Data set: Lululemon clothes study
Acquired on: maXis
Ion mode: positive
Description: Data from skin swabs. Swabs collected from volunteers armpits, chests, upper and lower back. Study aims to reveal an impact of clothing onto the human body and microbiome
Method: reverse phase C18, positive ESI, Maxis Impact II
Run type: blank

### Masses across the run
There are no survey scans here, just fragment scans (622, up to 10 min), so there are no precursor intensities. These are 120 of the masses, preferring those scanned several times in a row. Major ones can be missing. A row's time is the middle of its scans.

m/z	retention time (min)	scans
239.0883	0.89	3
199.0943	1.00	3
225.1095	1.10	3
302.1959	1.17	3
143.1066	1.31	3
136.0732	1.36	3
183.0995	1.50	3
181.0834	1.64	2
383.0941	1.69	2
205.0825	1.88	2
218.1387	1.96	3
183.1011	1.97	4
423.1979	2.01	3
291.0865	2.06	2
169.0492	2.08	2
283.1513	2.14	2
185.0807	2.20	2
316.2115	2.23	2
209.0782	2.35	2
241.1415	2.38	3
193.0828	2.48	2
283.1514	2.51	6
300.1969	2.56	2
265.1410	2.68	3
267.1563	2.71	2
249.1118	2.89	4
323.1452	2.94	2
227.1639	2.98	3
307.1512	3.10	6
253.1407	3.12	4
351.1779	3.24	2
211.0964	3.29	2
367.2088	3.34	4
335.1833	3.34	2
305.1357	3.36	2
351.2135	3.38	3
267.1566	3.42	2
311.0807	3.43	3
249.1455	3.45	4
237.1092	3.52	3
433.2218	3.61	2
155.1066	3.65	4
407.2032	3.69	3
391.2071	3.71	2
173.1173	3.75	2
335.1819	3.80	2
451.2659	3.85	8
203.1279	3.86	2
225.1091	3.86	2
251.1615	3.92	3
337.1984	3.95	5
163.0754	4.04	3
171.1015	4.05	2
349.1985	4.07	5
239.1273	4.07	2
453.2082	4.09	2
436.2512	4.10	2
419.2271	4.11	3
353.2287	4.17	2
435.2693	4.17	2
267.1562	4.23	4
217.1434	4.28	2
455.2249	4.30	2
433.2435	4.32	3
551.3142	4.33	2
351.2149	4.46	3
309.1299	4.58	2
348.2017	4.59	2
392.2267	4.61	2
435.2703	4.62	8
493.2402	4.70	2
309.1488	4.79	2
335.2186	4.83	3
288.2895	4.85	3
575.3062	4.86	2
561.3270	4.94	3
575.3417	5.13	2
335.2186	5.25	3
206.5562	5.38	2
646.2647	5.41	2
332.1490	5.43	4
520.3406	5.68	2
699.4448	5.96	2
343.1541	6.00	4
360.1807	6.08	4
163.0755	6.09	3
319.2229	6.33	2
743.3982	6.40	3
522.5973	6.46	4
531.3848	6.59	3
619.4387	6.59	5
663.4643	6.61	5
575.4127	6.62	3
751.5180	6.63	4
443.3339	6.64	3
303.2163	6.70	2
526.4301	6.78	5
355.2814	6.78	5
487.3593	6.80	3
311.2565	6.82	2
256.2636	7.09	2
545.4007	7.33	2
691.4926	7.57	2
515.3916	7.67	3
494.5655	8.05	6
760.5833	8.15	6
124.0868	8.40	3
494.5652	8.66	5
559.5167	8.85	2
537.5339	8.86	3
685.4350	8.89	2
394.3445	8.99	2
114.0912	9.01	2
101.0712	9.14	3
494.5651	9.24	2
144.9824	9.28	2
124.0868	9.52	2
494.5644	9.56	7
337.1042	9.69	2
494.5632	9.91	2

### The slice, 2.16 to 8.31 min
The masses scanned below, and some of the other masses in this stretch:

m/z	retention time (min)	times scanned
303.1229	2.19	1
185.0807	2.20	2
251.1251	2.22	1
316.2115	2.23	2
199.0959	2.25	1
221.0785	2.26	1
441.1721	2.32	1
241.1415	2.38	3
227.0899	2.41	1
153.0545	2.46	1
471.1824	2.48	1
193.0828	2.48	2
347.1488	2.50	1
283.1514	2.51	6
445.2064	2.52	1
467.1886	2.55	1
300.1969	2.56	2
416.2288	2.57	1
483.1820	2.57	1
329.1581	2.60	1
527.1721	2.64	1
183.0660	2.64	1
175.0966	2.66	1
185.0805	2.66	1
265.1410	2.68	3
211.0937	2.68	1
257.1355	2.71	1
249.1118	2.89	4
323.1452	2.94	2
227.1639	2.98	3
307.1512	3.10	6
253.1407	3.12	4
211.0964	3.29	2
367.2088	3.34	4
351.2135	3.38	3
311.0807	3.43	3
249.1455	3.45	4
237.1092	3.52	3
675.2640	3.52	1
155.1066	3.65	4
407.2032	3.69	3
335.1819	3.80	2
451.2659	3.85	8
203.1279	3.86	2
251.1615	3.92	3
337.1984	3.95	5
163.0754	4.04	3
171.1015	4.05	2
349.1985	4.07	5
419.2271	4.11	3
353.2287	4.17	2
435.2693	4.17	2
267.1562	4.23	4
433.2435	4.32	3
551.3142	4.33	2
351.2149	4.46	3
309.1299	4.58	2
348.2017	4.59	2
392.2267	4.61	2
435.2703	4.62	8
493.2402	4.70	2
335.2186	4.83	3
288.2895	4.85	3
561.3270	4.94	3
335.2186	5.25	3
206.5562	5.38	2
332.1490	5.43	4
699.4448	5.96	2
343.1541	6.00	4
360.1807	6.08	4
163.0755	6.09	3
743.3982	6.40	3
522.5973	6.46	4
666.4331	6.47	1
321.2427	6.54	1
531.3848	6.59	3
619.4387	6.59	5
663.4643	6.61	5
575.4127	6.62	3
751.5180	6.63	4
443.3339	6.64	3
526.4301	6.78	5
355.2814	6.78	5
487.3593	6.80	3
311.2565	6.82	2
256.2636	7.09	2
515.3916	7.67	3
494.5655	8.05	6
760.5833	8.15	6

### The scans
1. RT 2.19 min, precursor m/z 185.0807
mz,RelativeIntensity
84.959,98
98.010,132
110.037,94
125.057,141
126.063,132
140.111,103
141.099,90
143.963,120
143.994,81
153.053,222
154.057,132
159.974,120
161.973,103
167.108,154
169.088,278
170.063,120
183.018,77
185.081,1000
Likely formula C9H12O4 ([M+H]+, ion C9H13O4+).

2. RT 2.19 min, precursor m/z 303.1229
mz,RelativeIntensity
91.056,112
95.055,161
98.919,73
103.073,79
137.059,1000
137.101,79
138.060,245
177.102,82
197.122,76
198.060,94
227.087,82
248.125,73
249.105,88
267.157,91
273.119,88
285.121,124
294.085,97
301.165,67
Composition C17H19O5+; not identified further. A better scan would help confirm this.
Peak formulas, by exact mass:
91.056 C7H7+
137.059 C8H9O2+

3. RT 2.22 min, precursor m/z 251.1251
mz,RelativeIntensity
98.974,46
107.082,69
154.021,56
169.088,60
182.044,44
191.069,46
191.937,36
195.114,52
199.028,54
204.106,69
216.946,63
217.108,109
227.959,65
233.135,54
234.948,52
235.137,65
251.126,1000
Best ion formula, uncertain: C12H20NaO4+. A better scan would help confirm this.

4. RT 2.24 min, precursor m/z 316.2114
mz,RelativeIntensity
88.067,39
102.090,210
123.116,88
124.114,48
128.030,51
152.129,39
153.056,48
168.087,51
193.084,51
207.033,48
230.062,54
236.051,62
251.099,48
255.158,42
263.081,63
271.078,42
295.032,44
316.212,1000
Composition C16H30NO5+; not identified further. A better scan would help confirm this.

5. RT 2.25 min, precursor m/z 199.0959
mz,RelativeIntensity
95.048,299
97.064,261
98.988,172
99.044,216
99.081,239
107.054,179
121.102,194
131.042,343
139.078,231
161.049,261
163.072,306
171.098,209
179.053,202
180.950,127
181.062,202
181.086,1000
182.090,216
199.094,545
Neutral losses: H2O to 181.086. Small ions: 121.102 C9H13+. No confident formula. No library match.

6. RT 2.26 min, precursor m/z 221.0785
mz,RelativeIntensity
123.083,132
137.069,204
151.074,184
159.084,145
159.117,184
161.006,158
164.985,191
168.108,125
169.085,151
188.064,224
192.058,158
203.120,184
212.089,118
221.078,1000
Composition C10H14NaO4+; not identified further. Another ion of the same compound would help confirm this.

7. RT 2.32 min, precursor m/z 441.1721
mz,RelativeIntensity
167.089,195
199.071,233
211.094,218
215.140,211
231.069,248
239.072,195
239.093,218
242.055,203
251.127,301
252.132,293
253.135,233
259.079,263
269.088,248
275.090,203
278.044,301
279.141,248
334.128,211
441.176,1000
No confident formula. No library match.

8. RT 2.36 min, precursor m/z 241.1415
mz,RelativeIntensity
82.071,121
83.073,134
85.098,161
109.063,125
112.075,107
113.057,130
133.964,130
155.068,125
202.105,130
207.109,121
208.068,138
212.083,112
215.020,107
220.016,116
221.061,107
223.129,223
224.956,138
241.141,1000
Best ion formula, uncertain: C13H21O4+. A better scan would help confirm this. Some main peaks are unassigned, so the spectrum may be mixed.

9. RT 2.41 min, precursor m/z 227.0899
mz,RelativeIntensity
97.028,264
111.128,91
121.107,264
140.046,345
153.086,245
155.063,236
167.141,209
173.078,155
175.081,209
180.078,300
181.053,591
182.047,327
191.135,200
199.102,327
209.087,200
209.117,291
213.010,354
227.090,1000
Best ion formula, uncertain: C11H15O5+. A better scan would help confirm this. Some main peaks are unassigned, so the spectrum may be mixed.

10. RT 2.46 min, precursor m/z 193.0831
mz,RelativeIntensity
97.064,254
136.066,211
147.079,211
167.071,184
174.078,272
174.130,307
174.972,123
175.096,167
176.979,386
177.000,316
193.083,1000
Best ion formula, uncertain: C9H14NaO3+. A better scan would help confirm this.

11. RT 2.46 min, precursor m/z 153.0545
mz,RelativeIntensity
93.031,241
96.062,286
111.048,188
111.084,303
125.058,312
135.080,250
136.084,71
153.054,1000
Likely formula C8H8O3 ([M+H]+, ion C8H9O3+).

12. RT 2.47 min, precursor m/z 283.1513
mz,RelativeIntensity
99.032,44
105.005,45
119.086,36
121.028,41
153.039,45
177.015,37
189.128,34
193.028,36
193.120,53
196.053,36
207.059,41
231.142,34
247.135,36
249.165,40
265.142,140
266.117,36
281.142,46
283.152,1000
Best ion formula, uncertain: C15H23O5+. A better scan would help confirm this.

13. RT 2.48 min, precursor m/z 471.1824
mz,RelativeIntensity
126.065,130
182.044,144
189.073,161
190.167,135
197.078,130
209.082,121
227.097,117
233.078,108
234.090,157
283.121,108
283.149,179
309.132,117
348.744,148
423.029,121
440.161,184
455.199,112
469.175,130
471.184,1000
Best ion formula, uncertain: C20H32NaO11+. The call may need more than this one scan.
Candidates for C20H32O11 [M+Na]+, with the chance of each:
12% COc1cc(OC(CO)COC2OC(CO)C(O)C(O)C2O)c(OC)cc1CCCO
8% COc1cc(CCCO)cc(OC)c1OC(CO)COC1OC(CO)C(O)C(O)C1O (in silico)
80% not listed
Peak formulas, by exact mass:
189.073 C6H14NaO5+
197.078 C8H14NaO4+
209.082 C11H13O4+
233.078 C11H14NaO4+
283.121 C14H19O6+
283.149 C13H24NaO5+
471.184 C20H32NaO11+ (precursor)

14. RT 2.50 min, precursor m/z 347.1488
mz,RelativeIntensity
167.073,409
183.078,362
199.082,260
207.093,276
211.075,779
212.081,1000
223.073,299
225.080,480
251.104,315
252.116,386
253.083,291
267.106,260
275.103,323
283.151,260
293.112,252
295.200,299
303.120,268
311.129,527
Best ion formula, uncertain: C19H23O6+. A better scan would help confirm this. Some main peaks are unassigned, so the spectrum may be mixed.

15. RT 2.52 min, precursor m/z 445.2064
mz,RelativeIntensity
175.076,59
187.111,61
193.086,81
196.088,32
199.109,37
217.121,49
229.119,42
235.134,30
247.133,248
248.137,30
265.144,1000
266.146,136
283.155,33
C21H32O10, [M+H]+: CC(C=CC1(O)C2(C)COC1(C)CC(OC1OC(CO)C(O)C(O)C1O)C2)=CC(=O)O or an isomer (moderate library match). Compound class: Lipids and lipid-like molecules > Prenol lipids.
Peak formulas, by exact mass:
187.111 C13H15O+
193.086 C11H13O3+
217.121 C14H17O2+
235.134 C14H19O3+
247.133 C15H19O3+
265.144 C15H21O4+

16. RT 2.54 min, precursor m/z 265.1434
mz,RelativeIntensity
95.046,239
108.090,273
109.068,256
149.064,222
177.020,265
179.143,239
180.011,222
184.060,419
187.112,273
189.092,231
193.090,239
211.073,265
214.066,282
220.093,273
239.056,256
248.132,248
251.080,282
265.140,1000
Neutral losses: C3H2O3 to 179.143. No confident formula. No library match.

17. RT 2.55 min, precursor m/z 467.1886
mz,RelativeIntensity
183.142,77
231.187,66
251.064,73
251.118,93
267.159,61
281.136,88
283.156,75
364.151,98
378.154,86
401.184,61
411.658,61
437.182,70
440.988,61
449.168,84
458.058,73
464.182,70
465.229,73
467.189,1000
Appears at about the same time as scan 15, and together they fit one molecule, C21H32O10, as [M+H]+ there and [M+Na]+ here. So this ion is probably C21H32NaO10+.

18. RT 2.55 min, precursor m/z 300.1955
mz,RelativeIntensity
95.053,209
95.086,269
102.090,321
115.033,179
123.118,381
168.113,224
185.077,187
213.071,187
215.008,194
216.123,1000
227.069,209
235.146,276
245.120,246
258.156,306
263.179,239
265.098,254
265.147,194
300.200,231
Small ions: 123.118 C9H15+, 95.086 C7H11+. No confident formula. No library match.

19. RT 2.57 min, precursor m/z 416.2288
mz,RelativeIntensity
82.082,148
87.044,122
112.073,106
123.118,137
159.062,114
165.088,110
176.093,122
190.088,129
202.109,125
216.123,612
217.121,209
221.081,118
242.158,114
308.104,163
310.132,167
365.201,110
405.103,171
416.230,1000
Likely formula C20H33NO8 ([M+H]+, ion C20H34NO8+). A better scan would help confirm this.
Candidates for C20H33NO8 [M+H]+, with the chance of each:
16% COC(=O)CCC(=O)OCCN1C(C)(C)CC(OC(=O)CCC(=O)O)CC1(C)C (in silico)
84% not listed
Peak formulas, by exact mass:
87.044 C4H7O2+
123.118 C9H15+
176.093 C7H14NO4+
190.088 C11H12NO2+
202.109 C9H16NO4+
216.123 C10H18NO4+
217.121 C14H17O2+
221.081 C12H13O4+
416.230 C20H34NO8+ (precursor)

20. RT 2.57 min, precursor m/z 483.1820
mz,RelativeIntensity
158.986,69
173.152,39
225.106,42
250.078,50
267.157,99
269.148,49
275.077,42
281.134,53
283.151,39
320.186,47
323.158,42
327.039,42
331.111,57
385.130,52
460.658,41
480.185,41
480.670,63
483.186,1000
Likely formula C21H32O11 ([M+Na]+, ion C21H32NaO11+). Another ion of the same compound would help confirm this.
Peak formulas, by exact mass:
173.152 C10H21O2+
269.148 C16H22NaO2+
281.134 C13H22NaO5+
483.186 C21H32NaO11+ (precursor)

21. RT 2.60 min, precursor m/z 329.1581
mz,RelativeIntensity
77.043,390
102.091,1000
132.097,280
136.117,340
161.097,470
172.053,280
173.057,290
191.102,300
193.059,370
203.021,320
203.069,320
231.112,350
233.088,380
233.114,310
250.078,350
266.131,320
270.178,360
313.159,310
Best ion formula, uncertain: C16H25O7+. A better scan would help confirm this. Some main peaks are unassigned, so the spectrum may be mixed.

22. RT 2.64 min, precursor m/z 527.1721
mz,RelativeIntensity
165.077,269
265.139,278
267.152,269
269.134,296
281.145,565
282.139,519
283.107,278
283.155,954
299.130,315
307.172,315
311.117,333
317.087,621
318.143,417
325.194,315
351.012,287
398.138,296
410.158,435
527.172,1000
Best ion formula, uncertain: C24H31O13+. A better scan would help confirm this.
Peak formulas, by exact mass:
165.077 C6H13O5+
269.134 C21H17+
283.155 C15H23O5+
317.087 C13H17O9+
527.172 C24H31O13+ (precursor)

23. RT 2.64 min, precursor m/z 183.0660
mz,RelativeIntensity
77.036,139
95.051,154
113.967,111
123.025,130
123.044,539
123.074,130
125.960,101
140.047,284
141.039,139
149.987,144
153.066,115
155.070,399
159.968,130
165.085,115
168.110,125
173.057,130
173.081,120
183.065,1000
[M+H]+ of C9H10O4; a weak lead is Syringaldehyde, COc1cc(C=O)cc(OC)c1O or something close to it.

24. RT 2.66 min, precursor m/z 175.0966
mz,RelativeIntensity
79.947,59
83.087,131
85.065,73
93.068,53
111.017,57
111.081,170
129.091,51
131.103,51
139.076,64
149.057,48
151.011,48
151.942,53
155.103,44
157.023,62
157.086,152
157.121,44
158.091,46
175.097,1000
Likely formula C8H14O4 ([M+H]+, ion C8H15O4+).
Candidates for C8H14O4 [M+H]+, with the chance of each:
16% Suberic acid, O=C(O)CCCCCCC(=O)O
84% not listed
Peak formulas, by exact mass:
83.087 C6H11+ loss of C2H4O4
85.065 C5H9O+ loss of C3H6O3
111.081 C7H11O+ loss of CH2O2 + H2O
129.091 C7H13O2+ loss of CH2O2
139.076 C8H11O2+ loss of 2 H2O
157.086 C8H13O3+ loss of H2O
175.097 C8H15O4+ (precursor)

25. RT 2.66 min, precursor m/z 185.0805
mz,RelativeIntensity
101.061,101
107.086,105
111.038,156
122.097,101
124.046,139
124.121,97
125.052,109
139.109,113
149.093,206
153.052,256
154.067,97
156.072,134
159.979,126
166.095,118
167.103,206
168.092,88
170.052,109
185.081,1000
Composition C9H13O4+; not identified further. A better scan would help confirm this. Some main peaks are unassigned, so the spectrum may be mixed.

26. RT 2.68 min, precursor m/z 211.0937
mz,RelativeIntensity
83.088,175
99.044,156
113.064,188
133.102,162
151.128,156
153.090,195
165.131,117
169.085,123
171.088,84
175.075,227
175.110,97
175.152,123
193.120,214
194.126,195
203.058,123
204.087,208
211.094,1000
Best ion formula, uncertain: C11H15O4+. A better scan would help confirm this.

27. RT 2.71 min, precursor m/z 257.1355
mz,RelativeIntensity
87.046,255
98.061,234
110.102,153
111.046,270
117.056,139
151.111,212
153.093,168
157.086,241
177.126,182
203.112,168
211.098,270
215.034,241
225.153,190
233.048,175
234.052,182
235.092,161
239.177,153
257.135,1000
Composition C11H22NaO5+; not identified further. Another ion of the same compound would help confirm this.

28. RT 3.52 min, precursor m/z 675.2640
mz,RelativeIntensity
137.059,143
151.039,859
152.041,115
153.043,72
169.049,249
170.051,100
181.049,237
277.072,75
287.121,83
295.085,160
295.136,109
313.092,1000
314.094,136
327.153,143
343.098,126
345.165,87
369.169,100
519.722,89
Likely formula C34H42O14 ([M+H]+, ion C34H43O14+). Likely class: Lignan glycosides.
Candidates for C34H42O14 [M+H]+, with the chance of each:
48% COc1cc(CC(CO)C(CO)Cc2ccc(OC3OC(COC(=O)c4ccc(O)c(OC)c4)C(O)C(O)C3O)c(OC)c2)ccc1O
52% not listed
Peak formulas, by exact mass:
137.059 C8H9O2+
151.039 C8H7O3+
169.049 C8H9O4+
181.049 C9H9O4+
277.072 C14H13O6+
313.092 C14H17O8+
343.098 C22H15O4+
345.165 C27H21+
369.169 C22H25O5+

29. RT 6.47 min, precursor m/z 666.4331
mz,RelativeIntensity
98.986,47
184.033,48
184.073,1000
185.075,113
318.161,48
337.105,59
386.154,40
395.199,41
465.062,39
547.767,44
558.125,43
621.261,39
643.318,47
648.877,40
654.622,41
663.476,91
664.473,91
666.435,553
Best ion formula, uncertain: C33H65NO10P+.
Peak formulas, by exact mass:
98.986 H4O4P+
184.073 C5H15NO4P+
386.154 C14H29NO9P+
666.435 C33H65NO10P+ (precursor)

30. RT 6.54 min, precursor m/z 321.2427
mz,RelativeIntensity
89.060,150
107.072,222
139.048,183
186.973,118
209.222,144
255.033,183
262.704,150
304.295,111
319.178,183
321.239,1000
Best ion formula, uncertain: C18H34NaO3+. Another ion of the same compound would help confirm this.

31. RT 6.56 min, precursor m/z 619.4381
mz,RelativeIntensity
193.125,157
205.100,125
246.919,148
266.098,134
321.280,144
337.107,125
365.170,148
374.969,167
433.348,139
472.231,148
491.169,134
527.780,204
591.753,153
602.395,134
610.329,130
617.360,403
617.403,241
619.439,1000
Best ion formula, uncertain: C31H64NaO10+. Another ion of the same compound would help confirm this.

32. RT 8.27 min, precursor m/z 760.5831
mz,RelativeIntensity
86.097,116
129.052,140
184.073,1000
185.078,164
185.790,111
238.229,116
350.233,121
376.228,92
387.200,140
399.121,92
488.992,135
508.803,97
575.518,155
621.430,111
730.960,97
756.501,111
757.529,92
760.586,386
Fragments are those of a phosphatidylcholine. Mass fits PC 34:1, C42H82NO8P, as [M+H]+.
Peak formulas, by exact mass:
86.097 C5H12N+
184.073 C5H15NO4P+
350.233 C20H32NO4+
760.586 C42H83NO8P+ (precursor)

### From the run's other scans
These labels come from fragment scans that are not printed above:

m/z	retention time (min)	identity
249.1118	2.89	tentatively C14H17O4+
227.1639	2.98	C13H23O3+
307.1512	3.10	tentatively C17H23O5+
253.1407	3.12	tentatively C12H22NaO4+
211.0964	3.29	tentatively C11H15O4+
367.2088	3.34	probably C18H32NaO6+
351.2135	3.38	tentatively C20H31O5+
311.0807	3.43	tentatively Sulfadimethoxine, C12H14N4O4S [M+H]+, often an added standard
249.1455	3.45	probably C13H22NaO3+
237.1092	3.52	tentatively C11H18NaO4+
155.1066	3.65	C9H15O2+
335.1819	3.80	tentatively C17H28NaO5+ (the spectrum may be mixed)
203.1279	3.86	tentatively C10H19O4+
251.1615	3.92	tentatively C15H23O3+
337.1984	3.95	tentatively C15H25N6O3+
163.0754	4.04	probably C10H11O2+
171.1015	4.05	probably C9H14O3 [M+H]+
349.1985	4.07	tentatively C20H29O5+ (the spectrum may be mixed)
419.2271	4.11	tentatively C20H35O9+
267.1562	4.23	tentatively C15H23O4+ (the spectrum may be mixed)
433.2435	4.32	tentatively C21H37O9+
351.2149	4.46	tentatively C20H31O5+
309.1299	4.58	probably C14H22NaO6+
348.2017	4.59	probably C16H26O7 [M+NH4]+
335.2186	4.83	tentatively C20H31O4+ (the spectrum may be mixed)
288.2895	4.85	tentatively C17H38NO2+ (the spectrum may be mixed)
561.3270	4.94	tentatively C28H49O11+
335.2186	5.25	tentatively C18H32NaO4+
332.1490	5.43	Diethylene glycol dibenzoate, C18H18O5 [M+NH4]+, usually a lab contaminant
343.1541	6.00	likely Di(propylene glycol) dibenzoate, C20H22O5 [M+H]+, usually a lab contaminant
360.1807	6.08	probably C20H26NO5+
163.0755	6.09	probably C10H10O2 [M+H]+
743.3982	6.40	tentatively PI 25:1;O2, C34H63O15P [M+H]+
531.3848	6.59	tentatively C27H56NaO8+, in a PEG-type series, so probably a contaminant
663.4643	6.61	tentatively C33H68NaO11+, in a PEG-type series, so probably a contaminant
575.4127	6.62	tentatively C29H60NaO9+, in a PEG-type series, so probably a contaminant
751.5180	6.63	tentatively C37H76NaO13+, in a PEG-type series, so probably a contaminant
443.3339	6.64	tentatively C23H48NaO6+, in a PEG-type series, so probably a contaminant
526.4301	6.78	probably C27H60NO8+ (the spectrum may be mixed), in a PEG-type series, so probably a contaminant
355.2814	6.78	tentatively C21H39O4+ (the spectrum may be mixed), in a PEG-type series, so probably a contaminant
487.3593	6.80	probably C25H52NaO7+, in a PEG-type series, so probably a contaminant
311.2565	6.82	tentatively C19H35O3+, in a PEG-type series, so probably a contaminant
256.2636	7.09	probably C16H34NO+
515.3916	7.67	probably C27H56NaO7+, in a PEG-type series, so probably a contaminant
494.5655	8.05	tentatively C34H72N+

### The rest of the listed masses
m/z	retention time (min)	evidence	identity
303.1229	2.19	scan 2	probably C17H19O5+
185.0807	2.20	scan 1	probably C9H12O4 [M+H]+
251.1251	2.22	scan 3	tentatively C12H20NaO4+
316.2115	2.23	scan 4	probably C16H30NO5+
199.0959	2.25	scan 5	no label
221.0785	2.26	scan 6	probably C10H14NaO4+
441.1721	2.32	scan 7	no label
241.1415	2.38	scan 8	tentatively C13H21O4+ (the spectrum may be mixed)
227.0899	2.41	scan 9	tentatively C11H15O5+ (the spectrum may be mixed)
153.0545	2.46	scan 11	probably C8H8O3 [M+H]+
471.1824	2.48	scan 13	tentatively C20H32NaO11+
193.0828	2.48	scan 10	tentatively C9H14NaO3+
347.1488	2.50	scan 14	tentatively C19H23O6+ (the spectrum may be mixed)
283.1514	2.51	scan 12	tentatively C15H23O5+
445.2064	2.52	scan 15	tentatively CC(C=CC1(O)C2(C)COC1(C)CC(OC1OC(CO)C(O)C(O)C1O)C2)=CC(=O)O or an isomer, C21H32O10 [M+H]+
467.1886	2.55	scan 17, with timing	probably [M+Na]+ of the molecule that gives 445.2064 (C21H32O10)
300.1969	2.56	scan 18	no label
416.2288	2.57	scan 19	probably C20H33NO8 [M+H]+
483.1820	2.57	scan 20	probably C21H32O11 [M+Na]+
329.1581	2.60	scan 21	tentatively C16H25O7+ (the spectrum may be mixed)
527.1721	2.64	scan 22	tentatively C24H31O13+
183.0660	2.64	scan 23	tentatively Syringaldehyde or an isomer, C9H10O4 [M+H]+
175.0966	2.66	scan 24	probably C8H14O4 [M+H]+
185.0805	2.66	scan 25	probably C9H13O4+ (the spectrum may be mixed)
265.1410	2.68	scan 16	no label
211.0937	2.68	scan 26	tentatively C11H15O4+
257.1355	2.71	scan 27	probably C11H22NaO5+
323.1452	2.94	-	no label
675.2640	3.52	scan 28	probably C34H42O14 [M+H]+
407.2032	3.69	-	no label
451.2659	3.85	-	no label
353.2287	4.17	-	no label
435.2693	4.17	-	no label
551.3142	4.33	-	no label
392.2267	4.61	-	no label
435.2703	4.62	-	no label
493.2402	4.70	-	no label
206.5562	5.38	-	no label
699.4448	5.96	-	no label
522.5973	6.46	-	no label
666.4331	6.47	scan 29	tentatively C33H65NO10P+
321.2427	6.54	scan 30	tentatively C18H34NaO3+
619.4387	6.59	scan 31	tentatively C31H64NaO10+, in a PEG-type series, so probably a contaminant
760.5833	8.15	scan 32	PC 34:1, C42H82NO8P [M+H]+

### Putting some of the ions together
- At 2.52 min, 2 masses probably come from one molecule, tentatively CC(C=CC1(O)C2(C)COC1(C)CC(OC1OC(CO)C(O)C(O)C1O)C2)=CC(=O)O or an isomer (C21H32O10): 445.2064 [M+H]+ and 467.1886 [M+Na]+.